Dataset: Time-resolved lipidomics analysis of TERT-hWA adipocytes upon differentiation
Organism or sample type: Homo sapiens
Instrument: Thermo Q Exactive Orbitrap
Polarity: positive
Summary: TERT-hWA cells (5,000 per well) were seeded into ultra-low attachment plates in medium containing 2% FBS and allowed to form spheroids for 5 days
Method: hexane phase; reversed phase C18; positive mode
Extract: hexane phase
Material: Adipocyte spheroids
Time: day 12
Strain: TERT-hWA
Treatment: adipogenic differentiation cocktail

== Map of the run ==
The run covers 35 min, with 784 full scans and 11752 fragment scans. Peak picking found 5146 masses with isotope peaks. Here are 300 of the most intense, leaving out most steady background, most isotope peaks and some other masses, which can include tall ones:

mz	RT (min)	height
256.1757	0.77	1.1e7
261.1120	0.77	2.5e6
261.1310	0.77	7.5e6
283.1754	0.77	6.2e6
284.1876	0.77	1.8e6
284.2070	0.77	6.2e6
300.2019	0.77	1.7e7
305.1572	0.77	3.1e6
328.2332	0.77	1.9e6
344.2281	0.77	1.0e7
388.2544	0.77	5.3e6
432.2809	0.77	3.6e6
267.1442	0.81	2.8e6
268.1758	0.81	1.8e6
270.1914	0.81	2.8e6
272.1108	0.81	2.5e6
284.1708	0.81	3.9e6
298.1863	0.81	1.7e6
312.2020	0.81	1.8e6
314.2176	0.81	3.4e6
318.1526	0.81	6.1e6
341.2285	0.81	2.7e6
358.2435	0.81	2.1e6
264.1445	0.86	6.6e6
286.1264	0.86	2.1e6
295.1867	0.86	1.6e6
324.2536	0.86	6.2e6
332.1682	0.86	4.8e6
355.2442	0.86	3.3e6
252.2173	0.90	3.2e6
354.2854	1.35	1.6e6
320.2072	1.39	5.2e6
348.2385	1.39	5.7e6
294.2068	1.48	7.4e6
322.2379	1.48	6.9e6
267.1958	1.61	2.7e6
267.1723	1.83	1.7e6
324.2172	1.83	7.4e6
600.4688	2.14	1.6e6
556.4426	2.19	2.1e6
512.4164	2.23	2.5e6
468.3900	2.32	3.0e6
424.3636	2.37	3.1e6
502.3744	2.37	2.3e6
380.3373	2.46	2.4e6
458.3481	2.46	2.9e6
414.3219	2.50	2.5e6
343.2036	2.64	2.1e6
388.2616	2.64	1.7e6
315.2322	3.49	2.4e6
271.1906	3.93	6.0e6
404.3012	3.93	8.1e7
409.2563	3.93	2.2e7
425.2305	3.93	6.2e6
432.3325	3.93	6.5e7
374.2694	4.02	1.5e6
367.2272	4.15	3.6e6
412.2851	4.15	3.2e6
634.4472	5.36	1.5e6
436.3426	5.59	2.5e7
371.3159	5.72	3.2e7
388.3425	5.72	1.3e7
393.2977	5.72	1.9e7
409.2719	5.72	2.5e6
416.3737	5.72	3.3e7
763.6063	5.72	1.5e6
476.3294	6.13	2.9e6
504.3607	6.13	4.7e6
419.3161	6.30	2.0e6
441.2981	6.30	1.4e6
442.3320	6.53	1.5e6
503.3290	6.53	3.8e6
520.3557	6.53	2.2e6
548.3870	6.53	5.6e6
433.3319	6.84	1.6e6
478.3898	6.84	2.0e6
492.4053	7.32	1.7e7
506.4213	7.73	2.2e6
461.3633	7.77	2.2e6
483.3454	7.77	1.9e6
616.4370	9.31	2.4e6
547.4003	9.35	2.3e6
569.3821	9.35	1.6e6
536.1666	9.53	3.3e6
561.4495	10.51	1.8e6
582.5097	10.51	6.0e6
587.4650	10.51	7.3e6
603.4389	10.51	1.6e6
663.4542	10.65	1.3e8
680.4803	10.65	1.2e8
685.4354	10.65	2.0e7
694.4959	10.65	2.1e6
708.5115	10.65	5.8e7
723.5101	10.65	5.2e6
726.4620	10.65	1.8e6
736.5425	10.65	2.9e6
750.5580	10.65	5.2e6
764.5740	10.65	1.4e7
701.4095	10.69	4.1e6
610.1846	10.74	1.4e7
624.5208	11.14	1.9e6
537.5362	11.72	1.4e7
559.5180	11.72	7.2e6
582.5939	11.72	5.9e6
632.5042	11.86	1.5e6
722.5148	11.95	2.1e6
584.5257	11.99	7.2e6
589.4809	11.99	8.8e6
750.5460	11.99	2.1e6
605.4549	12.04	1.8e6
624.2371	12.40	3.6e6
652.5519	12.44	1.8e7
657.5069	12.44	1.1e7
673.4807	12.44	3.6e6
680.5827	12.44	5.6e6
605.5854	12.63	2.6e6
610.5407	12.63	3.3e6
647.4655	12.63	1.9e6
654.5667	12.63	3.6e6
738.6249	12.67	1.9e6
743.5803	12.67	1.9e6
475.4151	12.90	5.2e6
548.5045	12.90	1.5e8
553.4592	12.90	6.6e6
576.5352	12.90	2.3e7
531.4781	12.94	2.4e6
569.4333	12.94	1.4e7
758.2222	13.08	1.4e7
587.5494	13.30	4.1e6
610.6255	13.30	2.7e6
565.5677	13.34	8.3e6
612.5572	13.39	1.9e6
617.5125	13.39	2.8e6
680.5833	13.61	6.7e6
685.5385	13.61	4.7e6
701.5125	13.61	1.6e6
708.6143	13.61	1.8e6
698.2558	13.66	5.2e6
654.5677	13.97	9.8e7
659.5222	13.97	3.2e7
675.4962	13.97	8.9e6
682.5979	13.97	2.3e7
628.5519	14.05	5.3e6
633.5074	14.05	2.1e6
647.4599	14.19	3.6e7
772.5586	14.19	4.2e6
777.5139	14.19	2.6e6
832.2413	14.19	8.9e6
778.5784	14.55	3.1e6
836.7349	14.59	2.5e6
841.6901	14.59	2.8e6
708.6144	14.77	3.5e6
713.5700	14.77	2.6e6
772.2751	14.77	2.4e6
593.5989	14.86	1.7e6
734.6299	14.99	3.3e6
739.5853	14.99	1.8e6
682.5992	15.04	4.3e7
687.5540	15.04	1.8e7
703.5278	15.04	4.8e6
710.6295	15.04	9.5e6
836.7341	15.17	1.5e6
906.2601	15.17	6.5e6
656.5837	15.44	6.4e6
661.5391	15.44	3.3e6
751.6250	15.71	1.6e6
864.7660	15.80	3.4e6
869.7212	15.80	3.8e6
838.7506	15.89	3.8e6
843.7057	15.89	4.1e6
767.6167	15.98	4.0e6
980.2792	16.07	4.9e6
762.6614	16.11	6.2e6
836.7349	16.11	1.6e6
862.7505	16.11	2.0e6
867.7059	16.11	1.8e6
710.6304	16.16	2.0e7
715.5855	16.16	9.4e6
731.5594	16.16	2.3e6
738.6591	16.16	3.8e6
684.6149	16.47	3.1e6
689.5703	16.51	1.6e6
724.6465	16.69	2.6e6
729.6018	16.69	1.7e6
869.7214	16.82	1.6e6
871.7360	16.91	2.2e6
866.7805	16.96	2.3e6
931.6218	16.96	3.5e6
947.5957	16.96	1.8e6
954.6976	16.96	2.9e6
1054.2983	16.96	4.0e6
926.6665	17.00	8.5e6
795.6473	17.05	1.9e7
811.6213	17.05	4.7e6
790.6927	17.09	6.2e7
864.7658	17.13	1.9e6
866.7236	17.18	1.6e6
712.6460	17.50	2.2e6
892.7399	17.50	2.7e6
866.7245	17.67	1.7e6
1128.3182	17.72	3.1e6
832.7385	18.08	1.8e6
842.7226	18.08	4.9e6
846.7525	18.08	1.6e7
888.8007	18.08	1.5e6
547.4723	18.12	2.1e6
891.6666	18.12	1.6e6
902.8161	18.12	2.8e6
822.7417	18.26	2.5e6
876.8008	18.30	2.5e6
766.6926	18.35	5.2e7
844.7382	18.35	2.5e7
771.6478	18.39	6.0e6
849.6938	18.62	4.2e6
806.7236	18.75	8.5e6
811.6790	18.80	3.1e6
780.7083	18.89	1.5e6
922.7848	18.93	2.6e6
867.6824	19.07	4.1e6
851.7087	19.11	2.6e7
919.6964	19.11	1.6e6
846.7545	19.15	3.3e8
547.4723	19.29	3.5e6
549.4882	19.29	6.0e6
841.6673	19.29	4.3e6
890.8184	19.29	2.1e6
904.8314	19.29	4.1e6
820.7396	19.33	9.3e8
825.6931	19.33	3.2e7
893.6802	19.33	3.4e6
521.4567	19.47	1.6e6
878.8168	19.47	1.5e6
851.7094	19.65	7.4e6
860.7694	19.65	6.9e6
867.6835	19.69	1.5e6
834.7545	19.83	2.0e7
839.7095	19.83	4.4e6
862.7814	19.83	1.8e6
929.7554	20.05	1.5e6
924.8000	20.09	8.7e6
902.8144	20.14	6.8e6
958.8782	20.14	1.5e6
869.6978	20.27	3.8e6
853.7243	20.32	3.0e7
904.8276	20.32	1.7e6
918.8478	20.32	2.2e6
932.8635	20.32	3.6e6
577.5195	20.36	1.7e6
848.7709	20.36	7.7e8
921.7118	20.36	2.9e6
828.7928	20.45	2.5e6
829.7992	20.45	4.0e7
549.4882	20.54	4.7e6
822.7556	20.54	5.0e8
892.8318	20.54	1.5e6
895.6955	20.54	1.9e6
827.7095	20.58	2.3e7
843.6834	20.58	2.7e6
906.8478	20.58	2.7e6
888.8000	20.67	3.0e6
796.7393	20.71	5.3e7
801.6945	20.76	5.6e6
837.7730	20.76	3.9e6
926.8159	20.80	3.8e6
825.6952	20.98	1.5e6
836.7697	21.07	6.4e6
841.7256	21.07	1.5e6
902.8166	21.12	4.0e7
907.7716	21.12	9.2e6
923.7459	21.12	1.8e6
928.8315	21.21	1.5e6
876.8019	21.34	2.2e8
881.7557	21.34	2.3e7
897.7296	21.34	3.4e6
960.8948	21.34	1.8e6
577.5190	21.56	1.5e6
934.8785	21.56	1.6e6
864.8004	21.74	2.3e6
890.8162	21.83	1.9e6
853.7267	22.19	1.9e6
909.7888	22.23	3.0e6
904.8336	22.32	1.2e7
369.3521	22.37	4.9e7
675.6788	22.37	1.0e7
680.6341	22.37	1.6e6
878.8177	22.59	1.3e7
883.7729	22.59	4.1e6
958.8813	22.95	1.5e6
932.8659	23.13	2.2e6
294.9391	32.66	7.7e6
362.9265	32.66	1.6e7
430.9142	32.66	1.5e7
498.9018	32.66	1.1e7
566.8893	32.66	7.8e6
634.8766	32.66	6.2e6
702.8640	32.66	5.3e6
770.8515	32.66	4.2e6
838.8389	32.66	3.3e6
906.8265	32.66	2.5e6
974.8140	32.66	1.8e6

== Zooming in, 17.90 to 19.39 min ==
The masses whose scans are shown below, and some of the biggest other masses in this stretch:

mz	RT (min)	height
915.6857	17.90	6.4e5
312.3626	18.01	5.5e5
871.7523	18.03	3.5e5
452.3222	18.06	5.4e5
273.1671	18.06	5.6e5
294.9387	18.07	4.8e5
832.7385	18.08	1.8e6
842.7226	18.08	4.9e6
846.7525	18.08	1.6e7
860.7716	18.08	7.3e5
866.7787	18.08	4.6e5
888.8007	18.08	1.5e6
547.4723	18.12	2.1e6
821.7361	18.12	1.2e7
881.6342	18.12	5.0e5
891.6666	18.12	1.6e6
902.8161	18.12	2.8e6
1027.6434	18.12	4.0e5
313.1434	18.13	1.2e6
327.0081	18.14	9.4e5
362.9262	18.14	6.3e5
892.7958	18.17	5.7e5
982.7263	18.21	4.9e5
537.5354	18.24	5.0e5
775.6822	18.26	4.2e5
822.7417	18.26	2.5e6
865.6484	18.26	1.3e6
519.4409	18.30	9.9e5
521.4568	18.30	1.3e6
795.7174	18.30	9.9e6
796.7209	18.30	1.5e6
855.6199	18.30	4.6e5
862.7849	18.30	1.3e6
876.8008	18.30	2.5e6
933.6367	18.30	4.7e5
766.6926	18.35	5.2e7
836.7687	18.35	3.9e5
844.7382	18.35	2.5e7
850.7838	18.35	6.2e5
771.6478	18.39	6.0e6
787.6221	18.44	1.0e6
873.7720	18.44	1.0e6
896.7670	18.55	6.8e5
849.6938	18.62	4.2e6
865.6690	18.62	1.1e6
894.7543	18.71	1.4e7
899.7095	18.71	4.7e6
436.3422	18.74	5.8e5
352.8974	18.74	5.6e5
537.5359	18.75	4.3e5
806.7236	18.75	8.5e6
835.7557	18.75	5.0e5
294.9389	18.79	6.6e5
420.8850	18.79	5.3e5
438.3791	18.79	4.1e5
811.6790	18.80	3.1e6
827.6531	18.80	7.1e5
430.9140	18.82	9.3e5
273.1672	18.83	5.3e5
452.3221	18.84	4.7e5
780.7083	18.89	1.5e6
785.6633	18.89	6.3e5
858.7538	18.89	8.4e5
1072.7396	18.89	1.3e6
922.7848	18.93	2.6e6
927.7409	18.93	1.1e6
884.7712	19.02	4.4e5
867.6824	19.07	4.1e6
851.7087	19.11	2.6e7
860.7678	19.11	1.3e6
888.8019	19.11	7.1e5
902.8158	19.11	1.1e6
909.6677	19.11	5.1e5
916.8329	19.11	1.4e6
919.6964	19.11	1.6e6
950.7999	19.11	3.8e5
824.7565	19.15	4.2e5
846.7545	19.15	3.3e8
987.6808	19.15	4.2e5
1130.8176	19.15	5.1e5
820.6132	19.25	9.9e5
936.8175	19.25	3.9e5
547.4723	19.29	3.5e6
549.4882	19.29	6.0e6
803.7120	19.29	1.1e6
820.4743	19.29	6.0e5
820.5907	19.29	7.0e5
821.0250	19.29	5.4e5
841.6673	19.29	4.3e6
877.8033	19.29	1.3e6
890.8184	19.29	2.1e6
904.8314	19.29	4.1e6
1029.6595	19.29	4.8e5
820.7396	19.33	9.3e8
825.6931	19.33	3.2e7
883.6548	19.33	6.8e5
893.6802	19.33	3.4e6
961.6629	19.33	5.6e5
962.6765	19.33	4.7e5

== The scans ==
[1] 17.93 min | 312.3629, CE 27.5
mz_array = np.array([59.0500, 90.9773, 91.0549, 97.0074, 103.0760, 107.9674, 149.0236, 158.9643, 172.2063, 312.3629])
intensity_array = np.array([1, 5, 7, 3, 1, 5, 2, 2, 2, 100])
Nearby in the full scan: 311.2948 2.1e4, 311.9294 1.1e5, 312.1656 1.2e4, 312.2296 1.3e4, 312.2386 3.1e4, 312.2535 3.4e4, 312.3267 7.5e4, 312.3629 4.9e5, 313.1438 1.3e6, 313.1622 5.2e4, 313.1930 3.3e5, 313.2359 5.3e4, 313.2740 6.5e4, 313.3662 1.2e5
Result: Small ions: 172.2063 C11H26N+, 103.0760 C5H11O2+, 91.0549 C7H7+, 59.0500 C3H7O+. Often a marker: 91.0549 (benzyl or tropylium); isomers are possible. Formula: undetermined. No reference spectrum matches.

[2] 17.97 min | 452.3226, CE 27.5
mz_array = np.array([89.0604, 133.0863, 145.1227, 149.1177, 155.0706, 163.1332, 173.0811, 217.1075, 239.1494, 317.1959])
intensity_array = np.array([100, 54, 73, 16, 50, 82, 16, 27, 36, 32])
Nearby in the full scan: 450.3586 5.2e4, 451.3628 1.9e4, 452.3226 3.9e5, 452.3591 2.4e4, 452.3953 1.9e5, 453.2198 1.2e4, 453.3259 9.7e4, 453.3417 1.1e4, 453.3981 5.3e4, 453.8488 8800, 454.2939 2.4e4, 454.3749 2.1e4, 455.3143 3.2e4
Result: Likely Bis[2-(2-butoxyethoxy)ethyl] hexandioate, CCCCOCCOCCOC(=O)CCCCC(=O)OCCOCCOCCCC (C22H42O8, [M+NH4]+).
Peak assignments:
- m/z 239.1494 C10H23O6+
- m/z 217.1075 C10H17O5+
- m/z 173.0811 C8H13O4+
- m/z 163.1332 C8H19O3+
- m/z 155.0706 C8H11O3+
- m/z 149.1177 C7H17O3+
- m/z 145.1227 C8H17O2+
- m/z 133.0863 C6H13O3+
- m/z 89.0604 C4H9O2+
Chance of each structure for C22H42O8 [M+NH4]+:
- Bis[2-(2-butoxyethoxy)ethyl] hexandioate, CCCCOCCOCCOC(=O)CCCCC(=O)OCCOCCOCCCC, p=71%
- something else, p=29%

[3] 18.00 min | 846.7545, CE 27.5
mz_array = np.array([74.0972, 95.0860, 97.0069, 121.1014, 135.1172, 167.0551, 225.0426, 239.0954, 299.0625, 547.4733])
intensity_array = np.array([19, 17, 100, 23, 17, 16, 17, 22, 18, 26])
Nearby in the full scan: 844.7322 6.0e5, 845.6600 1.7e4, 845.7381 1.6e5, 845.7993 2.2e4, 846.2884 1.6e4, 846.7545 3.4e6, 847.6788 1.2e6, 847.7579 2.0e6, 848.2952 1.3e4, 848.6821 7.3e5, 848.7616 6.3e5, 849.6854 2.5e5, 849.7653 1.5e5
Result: Tentative composition C53H100NO6+. Much of the strong signal is not assigned to this ion.

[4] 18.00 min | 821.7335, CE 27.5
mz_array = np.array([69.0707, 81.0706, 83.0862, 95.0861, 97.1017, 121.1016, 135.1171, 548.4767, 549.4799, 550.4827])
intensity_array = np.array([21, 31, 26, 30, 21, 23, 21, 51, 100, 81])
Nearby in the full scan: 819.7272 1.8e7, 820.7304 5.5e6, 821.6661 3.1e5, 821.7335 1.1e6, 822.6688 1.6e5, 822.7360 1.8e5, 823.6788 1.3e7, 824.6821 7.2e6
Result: Ion formula C50H97N2O6+; adduct and structure open. This ion alone may not settle the call.
Peak assignments:
- m/z 135.1171 C10H15+
- m/z 121.1016 C9H13+
- m/z 97.1017 C7H13+
- m/z 95.0861 C7H11+
- m/z 83.0862 C6H11+
- m/z 81.0706 C6H9+
- m/z 69.0707 C5H9+

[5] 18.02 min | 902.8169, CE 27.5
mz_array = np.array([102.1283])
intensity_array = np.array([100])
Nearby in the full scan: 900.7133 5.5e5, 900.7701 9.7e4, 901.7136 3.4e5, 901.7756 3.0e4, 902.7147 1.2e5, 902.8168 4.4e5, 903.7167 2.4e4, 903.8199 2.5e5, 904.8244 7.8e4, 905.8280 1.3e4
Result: Tentative composition C57H108NO6+.

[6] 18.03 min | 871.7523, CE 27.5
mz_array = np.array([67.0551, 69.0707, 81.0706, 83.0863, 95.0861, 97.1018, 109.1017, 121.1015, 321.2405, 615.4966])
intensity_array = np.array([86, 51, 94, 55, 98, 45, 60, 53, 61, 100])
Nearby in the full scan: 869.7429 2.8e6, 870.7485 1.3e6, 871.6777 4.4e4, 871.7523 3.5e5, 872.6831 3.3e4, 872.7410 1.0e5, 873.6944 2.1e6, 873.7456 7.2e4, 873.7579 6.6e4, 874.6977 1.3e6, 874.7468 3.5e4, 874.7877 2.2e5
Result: Tentative composition C54H99N2O6+. This ion alone may not settle the call.
Peak assignments:
- m/z 321.2405 C15H33N2O5+
- m/z 121.1015 C9H13+
- m/z 109.1017 C8H13+
- m/z 97.1018 C7H13+
- m/z 95.0861 C7H11+
- m/z 83.0863 C6H11+
- m/z 81.0706 C6H9+
- m/z 69.0707 C5H9+
- m/z 67.0551 C5H7+

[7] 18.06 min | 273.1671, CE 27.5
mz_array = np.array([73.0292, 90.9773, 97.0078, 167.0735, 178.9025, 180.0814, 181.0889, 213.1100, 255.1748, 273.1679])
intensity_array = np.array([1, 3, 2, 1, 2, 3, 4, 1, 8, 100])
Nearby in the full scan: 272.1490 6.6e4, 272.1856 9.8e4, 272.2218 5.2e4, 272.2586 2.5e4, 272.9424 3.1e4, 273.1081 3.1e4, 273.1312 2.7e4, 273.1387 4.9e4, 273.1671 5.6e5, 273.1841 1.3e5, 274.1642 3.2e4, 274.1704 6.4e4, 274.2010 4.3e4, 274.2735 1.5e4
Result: Ion formula C12H26NaO5+; adduct and structure open. This ion alone may not settle the call.

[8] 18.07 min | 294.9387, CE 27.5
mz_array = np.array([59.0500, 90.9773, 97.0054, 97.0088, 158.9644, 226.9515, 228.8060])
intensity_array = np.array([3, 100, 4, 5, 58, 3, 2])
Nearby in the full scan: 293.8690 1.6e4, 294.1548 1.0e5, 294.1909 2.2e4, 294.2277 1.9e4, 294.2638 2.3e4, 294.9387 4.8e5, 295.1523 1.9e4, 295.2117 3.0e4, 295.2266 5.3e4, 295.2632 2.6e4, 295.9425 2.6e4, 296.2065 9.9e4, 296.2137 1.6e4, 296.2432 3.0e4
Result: Likely salt cluster ion.

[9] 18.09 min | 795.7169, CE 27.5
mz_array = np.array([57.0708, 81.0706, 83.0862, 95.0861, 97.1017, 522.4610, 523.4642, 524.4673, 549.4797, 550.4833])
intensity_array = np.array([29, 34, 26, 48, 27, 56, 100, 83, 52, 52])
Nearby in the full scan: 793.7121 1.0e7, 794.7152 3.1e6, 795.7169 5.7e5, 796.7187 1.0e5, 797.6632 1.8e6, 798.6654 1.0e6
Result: Ion formula C48H95N2O6+; adduct and structure open. This ion alone may not settle the call.
Peak assignments:
- m/z 549.4797 C34H63NO4+•
- m/z 97.1017 C7H13+
- m/z 95.0861 C7H11+
- m/z 83.0862 C6H11+
- m/z 81.0706 C6H9+
- m/z 57.0708 C4H9+

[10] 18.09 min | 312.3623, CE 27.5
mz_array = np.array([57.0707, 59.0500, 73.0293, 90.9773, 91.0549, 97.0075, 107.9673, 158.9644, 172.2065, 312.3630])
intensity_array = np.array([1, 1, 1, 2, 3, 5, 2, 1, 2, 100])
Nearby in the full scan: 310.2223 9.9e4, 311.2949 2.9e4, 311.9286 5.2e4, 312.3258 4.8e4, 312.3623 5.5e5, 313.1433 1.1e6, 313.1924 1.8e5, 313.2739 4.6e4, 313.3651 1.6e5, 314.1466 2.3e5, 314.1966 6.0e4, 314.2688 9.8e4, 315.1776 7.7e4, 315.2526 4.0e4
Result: Small ions: 172.2065 C11H26N+, 91.0549 C7H7+, 73.0293 C3H5O2+, 59.0500 C3H7O+, 57.0707 C4H9+. Often a marker: 91.0549 (benzyl or tropylium); isomers are possible. Formula: undetermined. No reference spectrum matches.

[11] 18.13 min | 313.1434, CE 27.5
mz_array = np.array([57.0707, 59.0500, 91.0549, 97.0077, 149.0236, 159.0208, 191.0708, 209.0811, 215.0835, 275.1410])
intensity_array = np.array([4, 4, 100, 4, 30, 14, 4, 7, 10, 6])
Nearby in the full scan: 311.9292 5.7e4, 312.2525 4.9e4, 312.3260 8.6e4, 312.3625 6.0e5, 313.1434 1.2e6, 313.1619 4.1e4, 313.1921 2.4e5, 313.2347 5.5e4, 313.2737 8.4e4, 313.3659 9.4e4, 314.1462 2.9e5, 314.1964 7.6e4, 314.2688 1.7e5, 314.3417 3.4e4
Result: Likely Benzyl butyl phthalate, CCCCOC(=O)c1ccccc1C(=O)OCc1ccccc1 or a close isomer (C19H20O4, [M+H]+).
Peak assignments:
- m/z 209.0811 C11H13O4+
- m/z 191.0708 C11H11O3+
- m/z 149.0236 C8H5O3+
- m/z 91.0549 C7H7+

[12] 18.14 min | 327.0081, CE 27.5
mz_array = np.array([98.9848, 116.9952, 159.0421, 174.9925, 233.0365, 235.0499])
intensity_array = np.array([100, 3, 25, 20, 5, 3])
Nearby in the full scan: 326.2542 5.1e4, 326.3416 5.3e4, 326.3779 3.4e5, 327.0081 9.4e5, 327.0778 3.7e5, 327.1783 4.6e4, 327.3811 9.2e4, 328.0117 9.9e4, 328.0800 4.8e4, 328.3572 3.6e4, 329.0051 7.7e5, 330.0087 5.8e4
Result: Tentative composition C9H19Cl3O4P+.

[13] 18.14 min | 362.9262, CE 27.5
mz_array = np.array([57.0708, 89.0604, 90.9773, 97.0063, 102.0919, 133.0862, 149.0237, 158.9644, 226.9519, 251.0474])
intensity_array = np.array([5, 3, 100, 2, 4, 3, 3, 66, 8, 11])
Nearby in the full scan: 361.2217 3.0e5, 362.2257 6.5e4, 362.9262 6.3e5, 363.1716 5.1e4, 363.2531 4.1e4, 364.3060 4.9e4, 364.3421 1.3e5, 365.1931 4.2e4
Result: Likely salt cluster ion.

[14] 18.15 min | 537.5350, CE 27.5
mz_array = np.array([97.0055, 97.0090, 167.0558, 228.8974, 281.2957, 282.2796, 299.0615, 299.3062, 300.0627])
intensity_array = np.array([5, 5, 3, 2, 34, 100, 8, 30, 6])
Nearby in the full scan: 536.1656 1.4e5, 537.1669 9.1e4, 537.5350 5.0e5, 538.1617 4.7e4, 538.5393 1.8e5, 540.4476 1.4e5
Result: Likely N-[2-(hexadecanoylamino)ethyl]hexadecanamide, CCCCCCCCCCCCCCCC(=O)NCCNC(=O)CCCCCCCCCCCCCCC or a close isomer (C34H68N2O2, [M+H]+).
Peak assignments:
- m/z 299.3062 C18H39N2O+
- m/z 282.2796 C18H36NO+
- m/z 281.2957 C18H37N2+

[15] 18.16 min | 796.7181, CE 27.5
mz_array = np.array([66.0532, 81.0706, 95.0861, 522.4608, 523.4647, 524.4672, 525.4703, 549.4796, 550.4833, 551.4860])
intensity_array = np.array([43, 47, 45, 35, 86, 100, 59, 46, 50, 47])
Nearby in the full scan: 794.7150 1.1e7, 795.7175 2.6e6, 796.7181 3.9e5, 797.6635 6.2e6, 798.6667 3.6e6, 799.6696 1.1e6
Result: Small ions: 95.0861 C7H11+, 81.0706 C6H9+. Formula: undetermined. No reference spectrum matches.

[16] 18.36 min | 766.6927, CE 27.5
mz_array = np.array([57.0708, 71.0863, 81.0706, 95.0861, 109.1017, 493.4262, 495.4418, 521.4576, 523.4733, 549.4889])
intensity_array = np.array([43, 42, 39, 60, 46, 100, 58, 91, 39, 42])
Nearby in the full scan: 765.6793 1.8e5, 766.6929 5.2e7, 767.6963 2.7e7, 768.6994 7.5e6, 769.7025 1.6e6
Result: Lipid: TG 44:1 (C47H88O6, [M+NH4]+). Sum composition; the individual chains are not resolved.
Peak assignments:
- m/z 549.4889 C35H65O4+
- m/z 523.4733 C33H63O4+
- m/z 521.4576 C33H61O4+
- m/z 495.4418 C31H59O4+
- m/z 493.4262 C31H57O4+
- m/z 109.1017 C8H13+
- m/z 95.0861 C7H11+
- m/z 81.0706 C6H9+
- m/z 71.0863 C5H11+
- m/z 57.0708 C4H9+

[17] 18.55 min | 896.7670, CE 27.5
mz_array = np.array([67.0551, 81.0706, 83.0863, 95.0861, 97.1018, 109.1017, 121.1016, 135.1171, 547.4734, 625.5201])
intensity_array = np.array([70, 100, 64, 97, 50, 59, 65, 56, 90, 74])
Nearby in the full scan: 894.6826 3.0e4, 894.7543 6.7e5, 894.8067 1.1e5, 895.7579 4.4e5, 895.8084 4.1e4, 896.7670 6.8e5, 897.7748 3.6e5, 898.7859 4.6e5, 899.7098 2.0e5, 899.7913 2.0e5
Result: Tentative composition C57H102NO6+. Class: Glycerolipids. This scan alone may not settle the call.
Peak assignments:
- m/z 625.5201 C41H69O4+
- m/z 547.4734 C35H63O4+
- m/z 135.1171 C10H15+
- m/z 121.1016 C9H13+
- m/z 109.1017 C8H13+
- m/z 97.1018 C7H13+
- m/z 95.0861 C7H11+
- m/z 83.0863 C6H11+
- m/z 81.0706 C6H9+
- m/z 67.0551 C5H7+

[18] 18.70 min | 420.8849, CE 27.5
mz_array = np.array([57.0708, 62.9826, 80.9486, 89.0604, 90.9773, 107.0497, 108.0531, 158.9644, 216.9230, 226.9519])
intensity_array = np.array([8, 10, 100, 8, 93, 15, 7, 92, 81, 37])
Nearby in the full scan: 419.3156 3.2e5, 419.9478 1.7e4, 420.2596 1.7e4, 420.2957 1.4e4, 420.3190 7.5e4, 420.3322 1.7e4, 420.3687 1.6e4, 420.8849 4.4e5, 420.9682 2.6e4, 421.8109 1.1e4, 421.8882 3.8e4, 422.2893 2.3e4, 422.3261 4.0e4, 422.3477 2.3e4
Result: Likely inorganic or metal-containing ion.

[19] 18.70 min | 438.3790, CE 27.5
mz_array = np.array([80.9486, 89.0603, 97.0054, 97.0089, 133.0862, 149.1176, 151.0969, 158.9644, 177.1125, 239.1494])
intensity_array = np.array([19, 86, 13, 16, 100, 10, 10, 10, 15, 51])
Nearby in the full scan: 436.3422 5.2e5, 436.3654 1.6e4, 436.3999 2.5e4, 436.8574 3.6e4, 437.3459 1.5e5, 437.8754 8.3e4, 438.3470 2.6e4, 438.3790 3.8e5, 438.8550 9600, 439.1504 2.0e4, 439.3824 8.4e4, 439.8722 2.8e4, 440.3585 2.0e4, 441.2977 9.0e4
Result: Likely formula C23H48O6 ([M+NH4]+, ion C23H52NO6+). Class: Organooxygen compounds.
Peak assignments:
- m/z 239.1494 C10H23O6+
- m/z 151.0969 C6H15O4+
- m/z 149.1176 C7H17O3+

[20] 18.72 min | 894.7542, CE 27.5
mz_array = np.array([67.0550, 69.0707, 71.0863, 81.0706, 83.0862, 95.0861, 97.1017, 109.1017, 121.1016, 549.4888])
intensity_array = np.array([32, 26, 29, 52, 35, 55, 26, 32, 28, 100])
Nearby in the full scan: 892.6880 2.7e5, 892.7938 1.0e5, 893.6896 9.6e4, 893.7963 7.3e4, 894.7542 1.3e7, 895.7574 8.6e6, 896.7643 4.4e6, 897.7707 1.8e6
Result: [M+NH4]+ of TG 54:7, C57H96O6 (rule-based lipid annotation).
Peak assignments:
- m/z 549.4888 C35H65O4+
- m/z 121.1016 C9H13+
- m/z 109.1017 C8H13+
- m/z 97.1017 C7H13+
- m/z 95.0861 C7H11+
- m/z 83.0862 C6H11+
- m/z 81.0706 C6H9+
- m/z 71.0863 C5H11+
- m/z 69.0707 C5H9+
- m/z 67.0550 C5H7+

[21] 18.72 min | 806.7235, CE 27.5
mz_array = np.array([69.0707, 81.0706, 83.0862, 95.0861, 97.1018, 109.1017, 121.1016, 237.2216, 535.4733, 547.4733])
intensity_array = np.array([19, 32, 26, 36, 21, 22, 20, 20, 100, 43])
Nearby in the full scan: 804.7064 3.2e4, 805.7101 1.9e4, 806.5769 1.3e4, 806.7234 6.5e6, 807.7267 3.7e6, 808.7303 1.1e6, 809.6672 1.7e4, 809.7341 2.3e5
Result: [M+NH4]+ of TG 47:2, C50H92O6 (rule-based lipid annotation).
Peak assignments:
- m/z 547.4733 C35H63O4+
- m/z 535.4733 C34H63O4+
- m/z 237.2216 C16H29O+
- m/z 121.1016 C9H13+
- m/z 109.1017 C8H13+
- m/z 97.1018 C7H13+
- m/z 95.0861 C7H11+
- m/z 83.0862 C6H11+
- m/z 81.0706 C6H9+
- m/z 69.0707 C5H9+

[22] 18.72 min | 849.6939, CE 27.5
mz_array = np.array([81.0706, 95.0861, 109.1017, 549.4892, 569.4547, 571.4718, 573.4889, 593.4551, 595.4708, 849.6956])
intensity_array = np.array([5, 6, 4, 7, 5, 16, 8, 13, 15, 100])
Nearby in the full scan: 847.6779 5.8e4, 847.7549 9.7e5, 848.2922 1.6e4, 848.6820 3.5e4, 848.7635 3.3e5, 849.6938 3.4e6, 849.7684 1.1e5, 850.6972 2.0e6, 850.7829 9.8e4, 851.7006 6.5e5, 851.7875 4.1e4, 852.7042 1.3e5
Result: Tentative composition C53H94NaO6+.
Peak assignments:
- m/z 849.6956 C53H94NaO6+ (precursor)
- m/z 595.4708 C37H64NaO4+
- m/z 593.4551 C37H62NaO4+
- m/z 571.4718 C35H64NaO4+
- m/z 569.4547 C35H62NaO4+
- m/z 109.1017 C8H13+
- m/z 95.0861 C7H11+
- m/z 81.0706 C6H9+

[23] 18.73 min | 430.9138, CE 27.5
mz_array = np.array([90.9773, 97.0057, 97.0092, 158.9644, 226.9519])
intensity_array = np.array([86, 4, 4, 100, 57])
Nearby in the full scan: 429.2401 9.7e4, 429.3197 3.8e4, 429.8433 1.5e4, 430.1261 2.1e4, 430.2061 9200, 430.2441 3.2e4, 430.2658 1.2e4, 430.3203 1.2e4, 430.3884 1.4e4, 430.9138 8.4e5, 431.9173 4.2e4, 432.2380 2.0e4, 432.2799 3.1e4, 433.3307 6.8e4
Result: Likely salt cluster ion.

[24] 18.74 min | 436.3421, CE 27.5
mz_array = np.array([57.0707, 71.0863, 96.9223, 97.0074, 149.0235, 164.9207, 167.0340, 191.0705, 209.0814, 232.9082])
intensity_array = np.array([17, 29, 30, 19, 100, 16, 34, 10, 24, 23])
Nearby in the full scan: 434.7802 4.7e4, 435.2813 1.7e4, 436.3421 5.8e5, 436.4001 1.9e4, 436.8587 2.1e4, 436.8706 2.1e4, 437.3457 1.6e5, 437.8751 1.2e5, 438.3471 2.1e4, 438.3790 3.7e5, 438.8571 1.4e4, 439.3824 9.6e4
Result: [M+NH4]+ of C26H42O4; a weak lead is Diisononyl phthalate, CC(C)CCCCCCOC(=O)c1ccccc1C(=O)OCCCCCCC(C)C or something close to it.
Peak assignments:
- m/z 209.0814 C11H13O4+
- m/z 191.0705 C11H11O3+
- m/z 167.0340 C8H7O4+
- m/z 149.0235 C8H5O3+
- m/z 71.0863 C5H11+
- m/z 57.0707 C4H9+
Chance of each structure for C26H42O4 [M+NH4]+:
- Diisononyl phthalate, CC(C)CCCCCCOC(=O)c1ccccc1C(=O)OCCCCCCC(C)C, p=33%
- Dinonyl phthalate, CCCCCCCCCOC(=O)c1ccccc1C(=O)OCCCCCCCCC, p=4%
- CCCCCCCCCCOC(=O)c1ccccc1C(=O)OC(C)CCCC(C)C, p=3%
- something else, p=60%

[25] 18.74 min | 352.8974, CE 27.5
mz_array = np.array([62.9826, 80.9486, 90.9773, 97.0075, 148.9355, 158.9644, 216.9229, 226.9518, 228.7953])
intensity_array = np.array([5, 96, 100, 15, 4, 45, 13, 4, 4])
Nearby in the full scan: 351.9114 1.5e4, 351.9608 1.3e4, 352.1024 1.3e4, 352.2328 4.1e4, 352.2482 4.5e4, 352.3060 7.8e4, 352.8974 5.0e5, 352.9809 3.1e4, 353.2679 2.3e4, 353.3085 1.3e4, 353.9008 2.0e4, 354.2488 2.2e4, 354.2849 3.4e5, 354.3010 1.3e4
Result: Likely inorganic or metal-containing ion.

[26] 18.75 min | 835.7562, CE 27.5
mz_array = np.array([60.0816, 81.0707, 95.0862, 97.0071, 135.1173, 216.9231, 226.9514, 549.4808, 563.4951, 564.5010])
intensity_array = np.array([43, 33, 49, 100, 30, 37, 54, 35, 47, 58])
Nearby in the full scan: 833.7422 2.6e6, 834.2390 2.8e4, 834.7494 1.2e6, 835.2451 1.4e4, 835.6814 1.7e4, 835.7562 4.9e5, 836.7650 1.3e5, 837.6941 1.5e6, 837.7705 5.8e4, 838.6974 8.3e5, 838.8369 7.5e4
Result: Small ions: 135.1173 C10H15+, 95.0862 C7H11+, 81.0707 C6H9+, 60.0816 C3H10N+. Formula: undetermined. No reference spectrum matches.

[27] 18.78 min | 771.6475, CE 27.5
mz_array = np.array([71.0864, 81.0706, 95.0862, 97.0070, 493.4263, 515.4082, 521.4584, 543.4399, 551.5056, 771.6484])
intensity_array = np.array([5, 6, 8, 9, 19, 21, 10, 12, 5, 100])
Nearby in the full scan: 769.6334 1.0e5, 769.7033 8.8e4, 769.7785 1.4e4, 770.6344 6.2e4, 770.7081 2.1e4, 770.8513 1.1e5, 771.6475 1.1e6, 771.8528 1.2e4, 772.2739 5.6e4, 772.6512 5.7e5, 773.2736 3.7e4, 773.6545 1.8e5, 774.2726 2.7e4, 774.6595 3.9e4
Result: This mass peaks at the same time as that of scan 16, and the two masses fit one molecule, C47H88O6, as [M+NH4]+ there and [M+Na]+ here. That would make the ion C47H88NaO6+.
Peak assignments:
- m/z 771.6484 C47H88NaO6+ (precursor)
- m/z 543.4399 C33H60NaO4+
- m/z 515.4082 C31H56NaO4+
- m/z 95.0862 C7H11+
- m/z 81.0706 C6H9+
- m/z 71.0864 C5H11+

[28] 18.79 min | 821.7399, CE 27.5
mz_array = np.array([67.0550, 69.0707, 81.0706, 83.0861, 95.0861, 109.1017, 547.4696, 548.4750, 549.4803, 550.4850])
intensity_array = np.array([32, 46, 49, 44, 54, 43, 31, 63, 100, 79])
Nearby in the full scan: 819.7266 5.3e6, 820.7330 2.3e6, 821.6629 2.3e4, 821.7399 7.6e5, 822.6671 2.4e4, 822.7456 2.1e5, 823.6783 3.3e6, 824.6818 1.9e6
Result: Small ions: 109.1017 C8H13+, 95.0861 C7H11+, 83.0861 C6H11+, 81.0706 C6H9+, 69.0707 C5H9+, 67.0550 C5H7+. Formula: undetermined. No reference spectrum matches.

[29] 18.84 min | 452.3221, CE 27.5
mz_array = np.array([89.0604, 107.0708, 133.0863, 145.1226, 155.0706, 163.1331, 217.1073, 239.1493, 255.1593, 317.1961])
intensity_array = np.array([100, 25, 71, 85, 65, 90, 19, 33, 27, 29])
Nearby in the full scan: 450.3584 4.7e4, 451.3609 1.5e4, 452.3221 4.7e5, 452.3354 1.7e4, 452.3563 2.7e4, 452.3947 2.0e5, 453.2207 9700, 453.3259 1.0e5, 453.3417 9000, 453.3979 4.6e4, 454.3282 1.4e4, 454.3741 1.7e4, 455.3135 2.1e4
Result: Likely Bis[2-(2-butoxyethoxy)ethyl] hexandioate, CCCCOCCOCCOC(=O)CCCCC(=O)OCCOCCOCCCC (C22H42O8, [M+NH4]+).
Peak assignments:
- m/z 239.1493 C10H23O6+
- m/z 217.1073 C10H17O5+
- m/z 163.1331 C8H19O3+
- m/z 155.0706 C8H11O3+
- m/z 145.1226 C8H17O2+
- m/z 133.0863 C6H13O3+
- m/z 107.0708 C4H11O3+
- m/z 89.0604 C4H9O2+
Chance of each structure for C22H42O8 [M+NH4]+:
- Bis[2-(2-butoxyethoxy)ethyl] hexandioate, CCCCOCCOCCOC(=O)CCCCC(=O)OCCOCCOCCCC, p=72%
- something else, p=28%

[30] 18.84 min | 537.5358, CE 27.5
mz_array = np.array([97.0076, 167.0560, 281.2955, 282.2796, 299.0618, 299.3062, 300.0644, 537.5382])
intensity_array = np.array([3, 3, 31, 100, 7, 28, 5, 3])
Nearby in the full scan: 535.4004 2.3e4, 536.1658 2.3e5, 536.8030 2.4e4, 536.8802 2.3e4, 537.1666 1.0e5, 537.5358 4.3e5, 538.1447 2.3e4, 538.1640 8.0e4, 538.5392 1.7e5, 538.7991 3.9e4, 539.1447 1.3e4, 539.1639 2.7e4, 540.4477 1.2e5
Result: Likely N-[2-(hexadecanoylamino)ethyl]hexadecanamide, CCCCCCCCCCCCCCCC(=O)NCCNC(=O)CCCCCCCCCCCCCCC or a close isomer (C34H68N2O2, [M+H]+).
Peak assignments:
- m/z 537.5382 C34H69N2O2+ (precursor)
- m/z 299.3062 C18H39N2O+
- m/z 282.2796 C18H36NO+
- m/z 281.2955 C18H37N2+

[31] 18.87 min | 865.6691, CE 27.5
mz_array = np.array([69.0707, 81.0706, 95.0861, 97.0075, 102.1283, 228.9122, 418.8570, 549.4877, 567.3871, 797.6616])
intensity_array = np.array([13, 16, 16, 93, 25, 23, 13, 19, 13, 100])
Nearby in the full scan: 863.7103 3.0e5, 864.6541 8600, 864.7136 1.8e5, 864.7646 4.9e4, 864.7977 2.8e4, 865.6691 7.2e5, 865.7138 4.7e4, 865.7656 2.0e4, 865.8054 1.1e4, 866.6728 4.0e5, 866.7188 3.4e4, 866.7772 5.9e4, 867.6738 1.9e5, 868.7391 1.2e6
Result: Ion formula C53H94KO6+; adduct and structure open. This ion alone may not settle the call.

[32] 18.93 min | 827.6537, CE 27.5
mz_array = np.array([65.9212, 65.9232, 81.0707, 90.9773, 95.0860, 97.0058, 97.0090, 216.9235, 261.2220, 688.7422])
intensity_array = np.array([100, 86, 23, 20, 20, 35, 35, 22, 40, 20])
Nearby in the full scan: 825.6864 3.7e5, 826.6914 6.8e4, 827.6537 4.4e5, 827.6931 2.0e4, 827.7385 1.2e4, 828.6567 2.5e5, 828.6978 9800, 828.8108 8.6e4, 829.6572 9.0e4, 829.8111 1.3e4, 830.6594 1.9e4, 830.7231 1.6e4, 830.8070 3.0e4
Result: This mass peaks at the same time as that of scan 21, and the two masses fit one molecule, C50H92O6, as [M+NH4]+ there and [M+K]+ here. The ion is then C50H92KO6+.

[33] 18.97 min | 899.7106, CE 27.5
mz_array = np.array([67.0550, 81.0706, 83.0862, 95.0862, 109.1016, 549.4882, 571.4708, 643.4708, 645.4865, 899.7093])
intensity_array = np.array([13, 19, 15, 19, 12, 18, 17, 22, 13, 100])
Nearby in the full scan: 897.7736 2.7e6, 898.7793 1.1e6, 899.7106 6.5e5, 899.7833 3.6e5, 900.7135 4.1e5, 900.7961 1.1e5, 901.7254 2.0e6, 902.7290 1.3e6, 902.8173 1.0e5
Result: This mass peaks at the same time as that of scan 20, and together they fit one molecule, C57H96O6, as [M+NH4]+ there and [M+Na]+ here. The ion is then C57H96NaO6+.
Peak assignments:
- m/z 899.7093 C57H96NaO6+ (precursor)
- m/z 645.4865 C41H66NaO4+
- m/z 643.4708 C41H64NaO4+
- m/z 571.4708 C35H64NaO4+
- m/z 109.1016 C8H13+
- m/z 95.0862 C7H11+
- m/z 83.0862 C6H11+
- m/z 81.0706 C6H9+
- m/z 67.0550 C5H7+

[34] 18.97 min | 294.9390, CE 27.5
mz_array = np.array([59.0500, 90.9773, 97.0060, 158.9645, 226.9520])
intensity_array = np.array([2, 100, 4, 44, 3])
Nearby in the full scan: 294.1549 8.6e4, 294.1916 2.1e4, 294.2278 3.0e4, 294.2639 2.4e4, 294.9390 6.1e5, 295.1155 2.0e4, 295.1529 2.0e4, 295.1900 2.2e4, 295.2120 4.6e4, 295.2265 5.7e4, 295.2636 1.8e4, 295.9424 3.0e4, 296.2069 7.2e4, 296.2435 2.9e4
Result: Likely salt cluster ion.

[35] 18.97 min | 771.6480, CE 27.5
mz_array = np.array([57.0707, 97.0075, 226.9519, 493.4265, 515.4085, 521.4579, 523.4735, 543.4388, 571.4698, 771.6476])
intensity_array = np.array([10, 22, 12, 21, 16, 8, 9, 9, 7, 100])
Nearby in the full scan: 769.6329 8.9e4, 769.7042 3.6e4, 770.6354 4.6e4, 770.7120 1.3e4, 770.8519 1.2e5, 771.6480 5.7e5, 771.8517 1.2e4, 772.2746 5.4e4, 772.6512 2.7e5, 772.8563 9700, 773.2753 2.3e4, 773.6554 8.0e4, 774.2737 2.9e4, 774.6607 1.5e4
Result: This mass peaks at the same time as that of scan 16, and the two masses fit one molecule, C47H88O6, as [M+NH4]+ there and [M+Na]+ here. That would make the ion C47H88NaO6+.
Peak assignments:
- m/z 771.6476 C47H88NaO6+ (precursor)
- m/z 515.4085 C31H56NaO4+
- m/z 57.0707 C4H9+

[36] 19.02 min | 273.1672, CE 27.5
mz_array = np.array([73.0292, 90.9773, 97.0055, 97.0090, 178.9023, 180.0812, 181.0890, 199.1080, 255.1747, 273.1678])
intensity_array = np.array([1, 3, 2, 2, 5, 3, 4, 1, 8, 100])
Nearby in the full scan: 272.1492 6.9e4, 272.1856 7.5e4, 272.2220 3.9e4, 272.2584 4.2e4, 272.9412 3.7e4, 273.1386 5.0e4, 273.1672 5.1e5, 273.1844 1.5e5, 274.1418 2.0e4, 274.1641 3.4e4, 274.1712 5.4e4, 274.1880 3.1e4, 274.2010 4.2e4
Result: Ion formula C12H26NaO5+; adduct and structure open. This ion alone may not settle the call.

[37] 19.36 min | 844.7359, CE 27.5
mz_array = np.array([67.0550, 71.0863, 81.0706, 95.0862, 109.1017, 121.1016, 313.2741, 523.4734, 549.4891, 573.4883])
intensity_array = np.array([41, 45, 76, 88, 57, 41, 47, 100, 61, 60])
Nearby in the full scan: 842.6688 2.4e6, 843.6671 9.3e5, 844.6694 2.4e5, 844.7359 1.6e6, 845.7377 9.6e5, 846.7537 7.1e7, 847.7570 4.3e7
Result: Likely formula C53H94O6 ([M+NH4]+, ion C53H98NO6+).
Peak assignments:
- m/z 573.4883 C37H65O4+
- m/z 549.4891 C35H65O4+
- m/z 523.4734 C33H63O4+
- m/z 313.2741 C19H37O3+
- m/z 121.1016 C9H13+
- m/z 109.1017 C8H13+
- m/z 95.0862 C7H11+
- m/z 81.0706 C6H9+
- m/z 71.0863 C5H11+
- m/z 67.0550 C5H7+

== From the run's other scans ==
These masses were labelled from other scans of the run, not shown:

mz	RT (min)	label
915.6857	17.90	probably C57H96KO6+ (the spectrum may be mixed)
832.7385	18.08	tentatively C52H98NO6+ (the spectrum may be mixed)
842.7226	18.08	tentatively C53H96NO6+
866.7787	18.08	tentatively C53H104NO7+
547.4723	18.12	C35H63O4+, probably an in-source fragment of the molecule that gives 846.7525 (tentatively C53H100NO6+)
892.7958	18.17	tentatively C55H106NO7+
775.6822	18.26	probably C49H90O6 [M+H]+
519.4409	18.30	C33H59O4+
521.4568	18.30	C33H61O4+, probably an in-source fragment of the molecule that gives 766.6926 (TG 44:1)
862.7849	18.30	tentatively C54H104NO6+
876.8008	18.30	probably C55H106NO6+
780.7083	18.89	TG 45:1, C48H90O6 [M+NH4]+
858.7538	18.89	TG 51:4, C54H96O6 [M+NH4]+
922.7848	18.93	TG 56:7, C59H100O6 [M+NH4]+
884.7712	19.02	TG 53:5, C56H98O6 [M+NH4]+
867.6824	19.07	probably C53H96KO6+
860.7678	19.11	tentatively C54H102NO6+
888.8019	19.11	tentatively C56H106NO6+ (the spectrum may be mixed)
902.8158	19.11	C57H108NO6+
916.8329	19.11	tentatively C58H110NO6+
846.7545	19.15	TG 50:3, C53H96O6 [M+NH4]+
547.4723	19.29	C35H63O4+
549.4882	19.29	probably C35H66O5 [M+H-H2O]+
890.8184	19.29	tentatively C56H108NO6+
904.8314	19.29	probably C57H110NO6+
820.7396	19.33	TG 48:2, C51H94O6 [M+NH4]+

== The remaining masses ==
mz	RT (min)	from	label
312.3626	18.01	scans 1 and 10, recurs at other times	no label (perhaps background, or a peak's tail)
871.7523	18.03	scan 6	tentatively C54H99N2O6+
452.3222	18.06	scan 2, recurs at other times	likely Bis[2-(2-butoxyethoxy)ethyl] hexandioate, C22H42O8 [M+NH4]+, usually a lab contaminant (perhaps background, or a peak's tail)
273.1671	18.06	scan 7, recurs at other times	probably C12H26NaO5+ (perhaps background, or a peak's tail)
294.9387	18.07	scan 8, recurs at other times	probably a salt cluster ion (perhaps background, or a peak's tail)
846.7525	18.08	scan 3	tentatively C53H100NO6+ (the spectrum may be mixed)
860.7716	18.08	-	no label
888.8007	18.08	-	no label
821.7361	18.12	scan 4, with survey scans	probably an isotope peak of 818.7236, and not the ion that its scan alone suggests
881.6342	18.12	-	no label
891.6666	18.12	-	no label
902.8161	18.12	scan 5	tentatively C57H108NO6+
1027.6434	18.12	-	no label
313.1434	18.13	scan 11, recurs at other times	likely Benzyl butyl phthalate or an isomer, C19H20O4 [M+H]+, usually a lab contaminant (perhaps background, or a peak's tail)
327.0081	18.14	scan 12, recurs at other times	tentatively C9H19Cl3O4P+ (perhaps background, or a peak's tail)
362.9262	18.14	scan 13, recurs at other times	probably a salt cluster ion (perhaps background, or a peak's tail)
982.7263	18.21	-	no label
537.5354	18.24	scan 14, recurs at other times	likely N-[2-(hexadecanoylamino)ethyl]hexadecanamide or an isomer, C34H68N2O2 [M+H]+, usually a lab contaminant (perhaps background, or a peak's tail)
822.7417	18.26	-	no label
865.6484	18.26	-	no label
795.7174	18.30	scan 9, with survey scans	probably an isotope peak of 792.7082, and not the ion that its scan alone suggests
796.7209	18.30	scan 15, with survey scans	probably an isotope peak of 792.7082
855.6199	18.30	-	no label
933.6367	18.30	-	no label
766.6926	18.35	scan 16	TG 44:1, C47H88O6 [M+NH4]+
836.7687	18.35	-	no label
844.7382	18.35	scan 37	probably C53H94O6 [M+NH4]+
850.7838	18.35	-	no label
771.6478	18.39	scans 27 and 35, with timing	probably [M+Na]+ of the molecule that gives 766.6926 (TG 44:1)
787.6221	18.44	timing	probably [M+K]+ of the molecule that gives 766.6926 (TG 44:1)
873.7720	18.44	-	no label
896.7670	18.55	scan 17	tentatively C57H102NO6+
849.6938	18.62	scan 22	tentatively C53H94NaO6+
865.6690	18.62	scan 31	probably C53H94KO6+
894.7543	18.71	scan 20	TG 54:7, C57H96O6 [M+NH4]+
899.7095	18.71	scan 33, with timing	probably [M+Na]+ of the molecule that gives 894.7543 (TG 54:7)
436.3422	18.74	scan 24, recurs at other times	tentatively Diisononyl phthalate or an isomer, C26H42O4 [M+NH4]+, usually a lab contaminant (perhaps background, or a peak's tail)
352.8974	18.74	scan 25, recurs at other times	probably an inorganic or metal-containing ion (perhaps background, or a peak's tail)
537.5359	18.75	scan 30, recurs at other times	likely N-[2-(hexadecanoylamino)ethyl]hexadecanamide or an isomer, C34H68N2O2 [M+H]+, usually a lab contaminant (perhaps background, or a peak's tail)
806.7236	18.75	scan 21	TG 47:2, C50H92O6 [M+NH4]+
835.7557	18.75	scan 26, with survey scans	probably an isotope peak of 832.7388
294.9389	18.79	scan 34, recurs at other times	probably a salt cluster ion (perhaps background, or a peak's tail)
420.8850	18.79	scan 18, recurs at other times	probably an inorganic or metal-containing ion (perhaps background, or a peak's tail)
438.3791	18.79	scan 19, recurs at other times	probably C23H48O6 [M+NH4]+ (perhaps background, or a peak's tail)
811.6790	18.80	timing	probably [M+Na]+ of the molecule that gives 806.7236 (TG 47:2)
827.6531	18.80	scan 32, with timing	probably [M+K]+ of the molecule that gives 806.7236 (TG 47:2)
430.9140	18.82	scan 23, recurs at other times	probably a salt cluster ion (perhaps background, or a peak's tail)
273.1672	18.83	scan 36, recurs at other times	probably C12H26NaO5+ (perhaps background, or a peak's tail)
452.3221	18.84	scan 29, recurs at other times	likely Bis[2-(2-butoxyethoxy)ethyl] hexandioate, C22H42O8 [M+NH4]+, usually a lab contaminant (perhaps background, or a peak's tail)
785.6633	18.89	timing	probably [M+Na]+ of the molecule that gives 780.7083 (TG 45:1)
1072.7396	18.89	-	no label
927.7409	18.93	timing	probably [M+Na]+ of the molecule that gives 922.7848 (TG 56:7)
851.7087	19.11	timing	probably [M+Na]+ of the molecule that gives 846.7545 (TG 50:3)
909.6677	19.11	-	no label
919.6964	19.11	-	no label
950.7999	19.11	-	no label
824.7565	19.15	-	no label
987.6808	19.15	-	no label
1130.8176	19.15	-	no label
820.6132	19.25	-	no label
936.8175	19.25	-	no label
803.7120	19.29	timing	probably [M+H]+ of the molecule that gives 820.7396 (TG 48:2)
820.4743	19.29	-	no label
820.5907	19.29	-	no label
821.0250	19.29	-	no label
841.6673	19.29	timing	probably [M+K]+ of the molecule that gives 820.7396 (TG 48:2)
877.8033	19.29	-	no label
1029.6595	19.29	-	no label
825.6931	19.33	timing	probably [M+Na]+ of the molecule that gives 820.7396 (TG 48:2)
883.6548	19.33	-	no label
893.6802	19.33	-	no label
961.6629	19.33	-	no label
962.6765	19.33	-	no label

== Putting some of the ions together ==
- At 18.35 min, 4 masses probably come from one molecule, TG 44:1 (C47H88O6): 766.6926 [M+NH4]+, 771.6478 [M+Na]+, 787.6221 [M+K]+ and 521.4568 fragment.
- At 18.71 min, 2 masses probably come from one molecule, TG 54:7 (C57H96O6): 894.7543 [M+NH4]+ and 899.7095 [M+Na]+.
- At 18.75 min, 3 masses probably come from one molecule, TG 47:2 (C50H92O6): 806.7236 [M+NH4]+, 811.6790 [M+Na]+ and 827.6531 [M+K]+.
- At 18.89 min, 2 masses probably come from one molecule, TG 45:1 (C48H90O6): 780.7083 [M+NH4]+ and 785.6633 [M+Na]+.
- At 18.93 min, 2 masses probably come from one molecule, TG 56:7 (C59H100O6): 922.7848 [M+NH4]+ and 927.7409 [M+Na]+.
- At 19.15 min, 2 masses probably come from one molecule, TG 50:3 (C53H96O6): 846.7545 [M+NH4]+ and 851.7087 [M+Na]+.
- At 19.33 min, 4 masses probably come from one molecule, TG 48:2 (C51H94O6): 820.7396 [M+NH4]+, 803.7120 [M+H]+, 825.6931 [M+Na]+ and 841.6673 [M+K]+.